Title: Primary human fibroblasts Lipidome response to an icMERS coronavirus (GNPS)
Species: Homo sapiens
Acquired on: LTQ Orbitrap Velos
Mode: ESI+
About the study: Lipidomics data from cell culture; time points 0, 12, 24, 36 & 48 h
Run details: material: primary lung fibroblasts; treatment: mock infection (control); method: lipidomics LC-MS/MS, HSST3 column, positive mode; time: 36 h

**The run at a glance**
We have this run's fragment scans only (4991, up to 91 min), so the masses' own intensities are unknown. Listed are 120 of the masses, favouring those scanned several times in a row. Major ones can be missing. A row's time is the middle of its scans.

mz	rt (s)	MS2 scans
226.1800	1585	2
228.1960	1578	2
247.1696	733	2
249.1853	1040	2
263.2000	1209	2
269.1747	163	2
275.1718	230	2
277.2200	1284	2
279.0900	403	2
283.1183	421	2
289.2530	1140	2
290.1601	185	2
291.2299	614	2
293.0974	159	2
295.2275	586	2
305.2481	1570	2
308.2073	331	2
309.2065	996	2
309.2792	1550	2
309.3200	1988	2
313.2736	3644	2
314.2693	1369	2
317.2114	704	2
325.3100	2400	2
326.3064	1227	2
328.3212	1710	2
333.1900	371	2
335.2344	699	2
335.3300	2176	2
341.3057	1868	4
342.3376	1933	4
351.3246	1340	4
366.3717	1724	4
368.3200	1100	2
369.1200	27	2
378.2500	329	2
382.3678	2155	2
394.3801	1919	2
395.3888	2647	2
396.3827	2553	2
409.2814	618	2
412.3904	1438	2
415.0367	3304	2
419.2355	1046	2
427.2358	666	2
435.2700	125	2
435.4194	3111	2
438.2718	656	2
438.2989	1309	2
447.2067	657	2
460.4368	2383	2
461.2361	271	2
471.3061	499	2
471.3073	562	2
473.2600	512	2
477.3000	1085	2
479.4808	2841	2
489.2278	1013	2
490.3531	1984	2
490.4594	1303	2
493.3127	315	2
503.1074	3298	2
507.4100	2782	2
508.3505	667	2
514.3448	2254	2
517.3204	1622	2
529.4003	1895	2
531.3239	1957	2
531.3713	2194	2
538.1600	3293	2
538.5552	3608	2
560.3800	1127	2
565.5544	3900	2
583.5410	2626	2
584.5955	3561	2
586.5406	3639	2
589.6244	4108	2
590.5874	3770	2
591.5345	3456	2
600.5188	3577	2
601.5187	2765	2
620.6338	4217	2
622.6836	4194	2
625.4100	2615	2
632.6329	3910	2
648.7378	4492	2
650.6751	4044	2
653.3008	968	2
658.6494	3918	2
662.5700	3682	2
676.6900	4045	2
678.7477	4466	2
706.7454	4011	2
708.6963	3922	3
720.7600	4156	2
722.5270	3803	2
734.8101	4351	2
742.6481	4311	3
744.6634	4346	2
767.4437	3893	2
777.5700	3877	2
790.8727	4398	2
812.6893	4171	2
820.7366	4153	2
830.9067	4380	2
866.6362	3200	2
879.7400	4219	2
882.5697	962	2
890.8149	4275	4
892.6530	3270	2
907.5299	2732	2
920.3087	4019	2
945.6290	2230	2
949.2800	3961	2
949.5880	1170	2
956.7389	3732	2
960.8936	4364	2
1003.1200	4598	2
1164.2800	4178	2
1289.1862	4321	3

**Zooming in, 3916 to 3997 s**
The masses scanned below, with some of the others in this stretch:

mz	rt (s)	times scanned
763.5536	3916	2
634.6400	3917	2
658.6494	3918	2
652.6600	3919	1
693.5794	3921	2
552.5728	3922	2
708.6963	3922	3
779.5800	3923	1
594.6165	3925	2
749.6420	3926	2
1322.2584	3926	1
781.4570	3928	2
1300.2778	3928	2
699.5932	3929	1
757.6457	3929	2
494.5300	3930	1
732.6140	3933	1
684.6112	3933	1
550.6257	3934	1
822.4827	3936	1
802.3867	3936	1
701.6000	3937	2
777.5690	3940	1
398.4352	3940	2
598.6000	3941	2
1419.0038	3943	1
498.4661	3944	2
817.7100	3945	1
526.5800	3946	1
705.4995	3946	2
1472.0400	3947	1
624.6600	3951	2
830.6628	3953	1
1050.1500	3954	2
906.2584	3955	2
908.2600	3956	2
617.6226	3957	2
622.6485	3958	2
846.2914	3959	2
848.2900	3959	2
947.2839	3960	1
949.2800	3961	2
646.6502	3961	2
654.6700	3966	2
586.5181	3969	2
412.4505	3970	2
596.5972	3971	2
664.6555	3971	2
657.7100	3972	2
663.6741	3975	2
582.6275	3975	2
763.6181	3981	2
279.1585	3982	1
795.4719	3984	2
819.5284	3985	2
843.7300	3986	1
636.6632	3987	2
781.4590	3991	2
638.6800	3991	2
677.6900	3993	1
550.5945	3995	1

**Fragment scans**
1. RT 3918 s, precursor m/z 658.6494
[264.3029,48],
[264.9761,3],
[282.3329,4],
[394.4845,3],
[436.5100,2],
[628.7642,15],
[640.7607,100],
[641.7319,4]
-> Ion formula C44H84NO2+; adduct and structure open. A better scan would help confirm this. Some main peaks are unassigned, so the spectrum may be mixed.

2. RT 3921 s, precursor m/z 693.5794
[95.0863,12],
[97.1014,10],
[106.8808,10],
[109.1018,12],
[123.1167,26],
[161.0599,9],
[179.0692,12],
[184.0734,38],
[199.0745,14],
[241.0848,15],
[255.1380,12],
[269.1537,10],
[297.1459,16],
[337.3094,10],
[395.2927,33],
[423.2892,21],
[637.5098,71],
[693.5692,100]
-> Low-mass fragments fit 123.1167 C9H15+, 109.1018 C8H13+, 97.1014 C7H13+, 95.0863 C7H11+.

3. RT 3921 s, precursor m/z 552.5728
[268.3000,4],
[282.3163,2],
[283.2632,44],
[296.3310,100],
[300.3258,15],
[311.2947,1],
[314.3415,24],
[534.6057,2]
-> Tentative composition C36H74NO2+. Estimated probability 0.89.
Peak formulas, by exact mass: 283.2632 C18H35O2+ | 296.3310 C20H42N+ | 300.3258 C19H42NO+ | 314.3415 C20H44NO+

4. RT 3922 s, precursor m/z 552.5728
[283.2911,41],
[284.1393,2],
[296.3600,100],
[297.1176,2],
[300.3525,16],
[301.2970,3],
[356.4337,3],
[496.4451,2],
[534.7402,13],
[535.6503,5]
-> Tentative composition C36H74NO2+. A better scan would help confirm this.

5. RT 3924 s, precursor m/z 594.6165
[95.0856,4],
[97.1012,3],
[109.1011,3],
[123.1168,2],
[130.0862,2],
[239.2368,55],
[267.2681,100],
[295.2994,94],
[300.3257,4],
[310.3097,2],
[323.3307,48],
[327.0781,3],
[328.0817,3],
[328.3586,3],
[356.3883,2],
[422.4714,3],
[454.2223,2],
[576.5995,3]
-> Tentative formulas, best first: C39H80NO2+, score 0.62. Under C39H80NO2+: assigned product ions: 323.3307 C22H43O+, 295.2994 C20H39O+, 267.2681 C18H35O+, 239.2368 C16H31O+.

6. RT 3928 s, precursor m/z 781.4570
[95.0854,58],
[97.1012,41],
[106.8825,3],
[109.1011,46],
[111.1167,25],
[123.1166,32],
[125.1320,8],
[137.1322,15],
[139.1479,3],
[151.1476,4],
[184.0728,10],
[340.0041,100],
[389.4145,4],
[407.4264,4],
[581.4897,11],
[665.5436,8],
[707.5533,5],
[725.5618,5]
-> Low-mass fragments fit 137.1322 C10H17+, 125.1320 C9H17+, 123.1166 C9H15+, 111.1167 C8H15+, 109.1011 C8H13+, 97.1012 C7H13+, 95.0854 C7H11+.

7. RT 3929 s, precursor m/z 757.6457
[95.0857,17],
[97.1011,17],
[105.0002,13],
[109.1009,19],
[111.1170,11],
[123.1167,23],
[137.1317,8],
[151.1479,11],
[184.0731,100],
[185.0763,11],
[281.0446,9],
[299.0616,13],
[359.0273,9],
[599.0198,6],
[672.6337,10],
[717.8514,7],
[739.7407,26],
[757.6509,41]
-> Low-mass fragments fit 151.1479 C11H19+, 123.1167 C9H15+, 111.1170 C8H15+, 109.1009 C8H13+, 97.1011 C7H13+, 95.0857 C7H11+.

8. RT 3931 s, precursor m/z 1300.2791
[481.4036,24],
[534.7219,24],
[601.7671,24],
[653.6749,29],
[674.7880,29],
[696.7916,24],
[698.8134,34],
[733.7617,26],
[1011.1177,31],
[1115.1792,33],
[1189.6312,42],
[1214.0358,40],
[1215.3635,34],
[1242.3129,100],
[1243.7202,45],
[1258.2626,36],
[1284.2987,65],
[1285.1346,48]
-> Tentative composition C84H167N2O6+. This ion alone may not settle the call. Some main peaks are unassigned, so the spectrum may be mixed.

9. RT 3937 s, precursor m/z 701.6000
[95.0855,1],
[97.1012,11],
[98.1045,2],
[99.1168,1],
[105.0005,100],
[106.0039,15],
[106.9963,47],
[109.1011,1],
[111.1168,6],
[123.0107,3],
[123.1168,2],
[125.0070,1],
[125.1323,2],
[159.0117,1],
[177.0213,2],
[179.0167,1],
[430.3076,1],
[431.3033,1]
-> Low-mass fragments fit 111.1168 C8H15+, 97.1012 C7H13+.

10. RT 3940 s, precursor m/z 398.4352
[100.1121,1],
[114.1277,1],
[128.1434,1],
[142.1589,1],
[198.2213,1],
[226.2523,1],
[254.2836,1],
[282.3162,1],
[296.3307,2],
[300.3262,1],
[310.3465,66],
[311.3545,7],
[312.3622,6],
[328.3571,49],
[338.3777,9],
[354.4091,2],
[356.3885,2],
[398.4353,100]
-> Ion formula C26H56NO+; adduct and structure open. A better scan would help confirm this. Estimated probability 0.96.
Peak formulas, by exact mass: 310.3465 C21H44N+ (C5H12O lost) | 312.3622 C21H46N+ (C5H10O lost) | 328.3571 C21H46NO+ (C5H10 lost) | 338.3777 C23H48N+ (C3H8O lost) | 398.4353 C26H56NO+ (precursor)

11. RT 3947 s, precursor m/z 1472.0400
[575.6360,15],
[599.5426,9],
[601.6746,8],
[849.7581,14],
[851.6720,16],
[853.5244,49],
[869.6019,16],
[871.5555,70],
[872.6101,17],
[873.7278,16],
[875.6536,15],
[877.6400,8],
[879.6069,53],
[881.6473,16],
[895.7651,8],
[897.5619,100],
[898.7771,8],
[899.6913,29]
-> Tentative composition C81H150NO17P2+. The selected precursor is its M+1 isotope peak.

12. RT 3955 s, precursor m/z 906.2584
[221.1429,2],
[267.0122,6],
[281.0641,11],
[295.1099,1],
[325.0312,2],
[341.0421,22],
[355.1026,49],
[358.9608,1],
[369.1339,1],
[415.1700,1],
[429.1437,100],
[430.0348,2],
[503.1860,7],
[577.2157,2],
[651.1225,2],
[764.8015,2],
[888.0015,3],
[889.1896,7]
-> Reads as siloxane background ion. A better scan would help confirm this. Estimated probability 0.93.

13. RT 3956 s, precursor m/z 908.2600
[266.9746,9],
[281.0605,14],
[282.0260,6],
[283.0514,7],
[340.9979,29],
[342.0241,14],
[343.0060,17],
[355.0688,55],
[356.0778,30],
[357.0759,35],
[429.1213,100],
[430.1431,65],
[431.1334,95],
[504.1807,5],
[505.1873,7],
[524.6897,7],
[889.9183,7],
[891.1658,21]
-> Reads as siloxane background ion. A better scan would help confirm this. Estimated probability 0.93.

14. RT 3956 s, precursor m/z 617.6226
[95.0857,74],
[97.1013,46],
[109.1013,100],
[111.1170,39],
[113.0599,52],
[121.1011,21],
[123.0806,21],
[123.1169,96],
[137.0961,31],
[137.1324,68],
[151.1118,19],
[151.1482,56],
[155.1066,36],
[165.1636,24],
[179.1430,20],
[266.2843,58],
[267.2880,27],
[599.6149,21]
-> The ion is best explained as C42H81O2+.
Peak formulas, by exact mass: 95.0857 C7H11+ | 97.1013 C7H13+ | 109.1013 C8H13+ | 111.1170 C8H15+ | 113.0599 C6H9O2+ | 121.1011 C9H13+ | 123.0806 C8H11O+ | 123.1169 C9H15+ | 137.0961 C9H13O+ | 137.1324 C10H17+ | 151.1118 C10H15O+ | 151.1482 C11H19+ | 155.1066 C9H15O2+ | 165.1636 C12H21+ | 179.1430 C12H19O+ | 599.6149 C42H79O+ (H2O lost)

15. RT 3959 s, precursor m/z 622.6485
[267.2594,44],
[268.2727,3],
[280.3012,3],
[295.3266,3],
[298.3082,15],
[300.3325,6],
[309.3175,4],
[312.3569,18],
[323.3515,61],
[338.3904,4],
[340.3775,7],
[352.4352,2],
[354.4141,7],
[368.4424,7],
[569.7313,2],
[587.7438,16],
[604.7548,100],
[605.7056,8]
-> Ion formula C41H84NO2+; adduct and structure open. A better scan would help confirm this.

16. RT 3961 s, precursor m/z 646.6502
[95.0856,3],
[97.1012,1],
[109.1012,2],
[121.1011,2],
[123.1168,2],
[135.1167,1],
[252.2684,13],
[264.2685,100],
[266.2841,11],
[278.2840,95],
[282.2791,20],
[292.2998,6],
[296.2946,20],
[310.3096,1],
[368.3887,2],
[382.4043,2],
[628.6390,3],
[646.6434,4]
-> Fragments are those of a ceramide. Mass fits Cer 43:1;O2, C43H85NO3, as [M+H-H2O]+.
Peak formulas, by exact mass: 252.2684 C17H34N+ | 264.2685 C18H34N+ | 266.2841 C18H36N+ | 278.2840 C19H36N+ | 282.2791 C18H36NO+ | 292.2998 C20H38N+ | 296.2946 C19H38NO+ | 646.6434 C43H84NO2+ (precursor)

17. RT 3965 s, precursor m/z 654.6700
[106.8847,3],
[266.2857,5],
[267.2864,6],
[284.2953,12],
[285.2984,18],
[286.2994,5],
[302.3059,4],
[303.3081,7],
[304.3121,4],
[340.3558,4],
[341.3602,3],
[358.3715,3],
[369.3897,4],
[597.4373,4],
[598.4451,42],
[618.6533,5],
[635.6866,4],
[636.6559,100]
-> Reads as inorganic or metal-containing ion. A better scan would help confirm this. Estimated probability 0.61.

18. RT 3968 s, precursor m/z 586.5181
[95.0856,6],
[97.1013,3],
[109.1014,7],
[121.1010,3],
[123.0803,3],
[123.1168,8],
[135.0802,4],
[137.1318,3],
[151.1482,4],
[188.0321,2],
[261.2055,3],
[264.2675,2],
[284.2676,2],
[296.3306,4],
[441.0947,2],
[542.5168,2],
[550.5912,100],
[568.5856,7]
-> Low-mass fragments fit 123.1168 C9H15+, 109.1014 C8H13+, 95.0856 C7H11+.

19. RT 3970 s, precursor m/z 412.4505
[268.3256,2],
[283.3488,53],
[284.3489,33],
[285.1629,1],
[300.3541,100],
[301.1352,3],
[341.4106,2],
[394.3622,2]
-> Ion formula C27H58NO+; adduct and structure open. A better scan would help confirm this. Some main peaks are unassigned, so the spectrum may be mixed.

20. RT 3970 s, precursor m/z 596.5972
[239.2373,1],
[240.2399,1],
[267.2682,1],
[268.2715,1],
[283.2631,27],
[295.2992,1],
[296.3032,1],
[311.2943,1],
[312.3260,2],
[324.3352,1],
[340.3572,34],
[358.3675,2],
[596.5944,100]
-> Ion formula C38H78NO3+; adduct and structure open. Estimated probability 0.98.
Peak formulas, by exact mass: 283.2631 C18H35O2+ | 312.3260 C20H42NO+ | 340.3572 C22H46NO+ | 358.3675 C22H48NO2+ | 596.5944 C38H78NO3+ (precursor)

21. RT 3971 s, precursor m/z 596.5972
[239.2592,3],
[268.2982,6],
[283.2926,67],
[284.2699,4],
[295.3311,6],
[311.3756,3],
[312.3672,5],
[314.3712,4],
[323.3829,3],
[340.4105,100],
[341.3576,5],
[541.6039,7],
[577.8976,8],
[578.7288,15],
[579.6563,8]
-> Tentative composition C38H78NO3+.

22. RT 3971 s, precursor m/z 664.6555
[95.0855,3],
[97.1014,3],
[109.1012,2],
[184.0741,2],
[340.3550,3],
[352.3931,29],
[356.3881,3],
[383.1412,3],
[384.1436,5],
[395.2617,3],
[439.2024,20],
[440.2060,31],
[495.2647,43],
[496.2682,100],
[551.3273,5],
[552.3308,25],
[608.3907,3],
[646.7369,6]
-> Tentative composition C43H86NO3+. Some main peaks are unassigned, so the spectrum may be mixed.

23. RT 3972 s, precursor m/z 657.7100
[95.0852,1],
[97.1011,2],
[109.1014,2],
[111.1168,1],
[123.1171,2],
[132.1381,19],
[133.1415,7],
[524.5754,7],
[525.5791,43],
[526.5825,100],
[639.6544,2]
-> Reads as inorganic or metal-containing ion. Estimated probability 0.80.

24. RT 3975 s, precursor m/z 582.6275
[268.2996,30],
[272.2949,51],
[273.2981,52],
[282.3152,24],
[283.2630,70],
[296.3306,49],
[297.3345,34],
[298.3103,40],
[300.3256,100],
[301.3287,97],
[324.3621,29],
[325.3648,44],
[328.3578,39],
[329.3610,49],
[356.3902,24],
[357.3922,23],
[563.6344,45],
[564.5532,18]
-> Not annotated.

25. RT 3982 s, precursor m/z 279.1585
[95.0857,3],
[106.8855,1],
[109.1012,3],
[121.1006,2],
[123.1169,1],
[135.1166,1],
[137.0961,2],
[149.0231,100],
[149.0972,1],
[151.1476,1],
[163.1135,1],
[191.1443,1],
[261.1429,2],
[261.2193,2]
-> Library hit: Dibutyl phthalate; C16H22O4; [M+H]+; CCCCOC(=O)c1ccccc1C(=O)OCCCC. Stereochemistry is not determined.
Peak formulas, by exact mass: 95.0857 C7H11+ (C9H12O4 lost) | 109.1012 C8H13+ (C8H10O4 lost) | 121.1006 C9H13+ (C7H10O4 lost) | 123.1169 C9H15+ (C7H8O4 lost) | 135.1166 C10H15+ (C6H8O4 lost) | 137.0961 C9H13O+ (C7H10O3 lost) | 149.0231 C8H5O3+ (C8H18O lost)

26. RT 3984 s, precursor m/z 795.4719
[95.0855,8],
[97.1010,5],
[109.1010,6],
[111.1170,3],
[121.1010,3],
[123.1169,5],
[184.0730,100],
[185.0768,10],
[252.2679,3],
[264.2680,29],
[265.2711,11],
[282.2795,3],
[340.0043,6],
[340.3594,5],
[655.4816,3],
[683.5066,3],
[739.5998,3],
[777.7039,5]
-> Low-mass fragments fit 123.1169 C9H15+, 109.1010 C8H13+, 95.0855 C7H11+.

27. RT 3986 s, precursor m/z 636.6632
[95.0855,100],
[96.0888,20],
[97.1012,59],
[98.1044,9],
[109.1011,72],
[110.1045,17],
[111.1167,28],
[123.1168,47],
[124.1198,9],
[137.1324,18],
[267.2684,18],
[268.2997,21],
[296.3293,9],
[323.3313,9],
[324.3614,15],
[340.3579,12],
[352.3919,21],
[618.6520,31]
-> Ion formula C42H86NO2+; adduct and structure open. Estimated probability 0.93.
Peak formulas, by exact mass: 95.0855 C7H11+ | 97.1012 C7H13+ | 109.1011 C8H13+ | 111.1167 C8H15+ | 123.1168 C9H15+ | 137.1324 C10H17+ | 267.2684 C18H35O+ | 268.2997 C18H38N+ | 296.3293 C20H42N+ | 323.3313 C22H43O+ | 324.3614 C22H46N+ | 340.3579 C22H46NO+ | 352.3919 C24H50N+ | 618.6520 C42H84NO+ (H2O lost)

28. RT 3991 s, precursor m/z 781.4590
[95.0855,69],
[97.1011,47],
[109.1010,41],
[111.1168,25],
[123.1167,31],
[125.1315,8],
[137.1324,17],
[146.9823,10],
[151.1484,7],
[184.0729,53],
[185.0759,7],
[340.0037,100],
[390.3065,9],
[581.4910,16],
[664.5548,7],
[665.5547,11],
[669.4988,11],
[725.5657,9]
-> Low-mass fragments fit 151.1484 C11H19+, 137.1324 C10H17+, 125.1315 C9H17+, 123.1167 C9H15+, 111.1168 C8H15+, 109.1010 C8H13+, 97.1011 C7H13+, 95.0855 C7H11+.

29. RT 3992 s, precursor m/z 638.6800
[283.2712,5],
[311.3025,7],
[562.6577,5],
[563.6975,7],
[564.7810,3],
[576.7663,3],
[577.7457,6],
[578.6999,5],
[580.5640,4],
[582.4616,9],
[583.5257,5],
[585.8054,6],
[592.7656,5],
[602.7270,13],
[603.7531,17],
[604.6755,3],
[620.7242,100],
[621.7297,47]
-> Tentative composition C42H88NO2+. A better scan would help confirm this.

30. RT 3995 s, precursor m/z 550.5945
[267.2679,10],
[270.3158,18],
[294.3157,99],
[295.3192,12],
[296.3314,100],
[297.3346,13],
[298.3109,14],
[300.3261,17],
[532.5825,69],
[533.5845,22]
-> Ion formula C37H76NO+; adduct and structure open. Estimated probability 0.95.
Peak formulas, by exact mass: 267.2679 C18H35O+ | 270.3158 C18H40N+ | 294.3157 C20H40N+ | 296.3314 C20H42N+ | 298.3109 C19H40NO+ | 300.3261 C19H42NO+ | 532.5825 C37H74N+ (H2O lost)

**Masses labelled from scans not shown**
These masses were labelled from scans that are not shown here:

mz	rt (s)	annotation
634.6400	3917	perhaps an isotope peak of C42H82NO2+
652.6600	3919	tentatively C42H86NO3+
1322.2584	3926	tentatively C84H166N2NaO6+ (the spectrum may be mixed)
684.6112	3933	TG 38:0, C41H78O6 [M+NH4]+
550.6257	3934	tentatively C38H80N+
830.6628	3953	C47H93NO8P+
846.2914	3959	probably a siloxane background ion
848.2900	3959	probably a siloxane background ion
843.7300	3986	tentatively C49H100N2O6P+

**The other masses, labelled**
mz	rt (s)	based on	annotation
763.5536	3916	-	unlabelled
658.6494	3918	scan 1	probably C44H84NO2+ (the spectrum may be mixed)
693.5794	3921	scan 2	unlabelled
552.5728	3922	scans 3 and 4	tentatively C36H74NO2+
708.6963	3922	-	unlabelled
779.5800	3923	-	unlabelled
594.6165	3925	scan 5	unlabelled
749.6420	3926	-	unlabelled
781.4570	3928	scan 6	unlabelled
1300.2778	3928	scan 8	tentatively C84H167N2O6+ (the spectrum may be mixed)
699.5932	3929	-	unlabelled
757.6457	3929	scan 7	unlabelled
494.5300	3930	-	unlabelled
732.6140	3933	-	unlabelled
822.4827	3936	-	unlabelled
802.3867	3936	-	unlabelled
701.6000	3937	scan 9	unlabelled
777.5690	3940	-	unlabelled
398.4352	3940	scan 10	probably C26H56NO+
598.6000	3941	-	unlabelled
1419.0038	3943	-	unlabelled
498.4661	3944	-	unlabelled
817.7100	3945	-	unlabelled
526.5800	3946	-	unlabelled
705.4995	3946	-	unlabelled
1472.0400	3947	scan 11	perhaps an isotope peak of C81H150NO17P2+
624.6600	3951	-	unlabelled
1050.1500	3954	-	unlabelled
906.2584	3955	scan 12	probably a siloxane background ion
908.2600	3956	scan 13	probably a siloxane background ion
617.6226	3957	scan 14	C42H81O2+
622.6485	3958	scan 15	probably C41H84NO2+
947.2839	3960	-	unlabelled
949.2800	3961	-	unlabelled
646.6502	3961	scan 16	Cer 43:1;O2, C43H85NO3 [M+H-H2O]+
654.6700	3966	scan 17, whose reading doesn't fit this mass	unlabelled
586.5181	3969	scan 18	unlabelled
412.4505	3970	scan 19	probably C27H58NO+ (the spectrum may be mixed)
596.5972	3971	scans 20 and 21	C38H78NO3+
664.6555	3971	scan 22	tentatively C43H86NO3+ (the spectrum may be mixed)
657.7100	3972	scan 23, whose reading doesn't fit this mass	unlabelled
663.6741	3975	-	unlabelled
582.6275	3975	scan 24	unlabelled
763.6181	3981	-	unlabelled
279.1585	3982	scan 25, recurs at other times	putatively Dibutyl phthalate or an isomer, C16H22O4 [M+H]+, usually a lab contaminant (perhaps background, or a peak's tail)
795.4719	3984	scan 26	unlabelled
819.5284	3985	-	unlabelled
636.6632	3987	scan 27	C42H86NO2+
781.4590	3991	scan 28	unlabelled
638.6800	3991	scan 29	tentatively C42H88NO2+
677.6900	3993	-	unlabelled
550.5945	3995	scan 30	C37H76NO+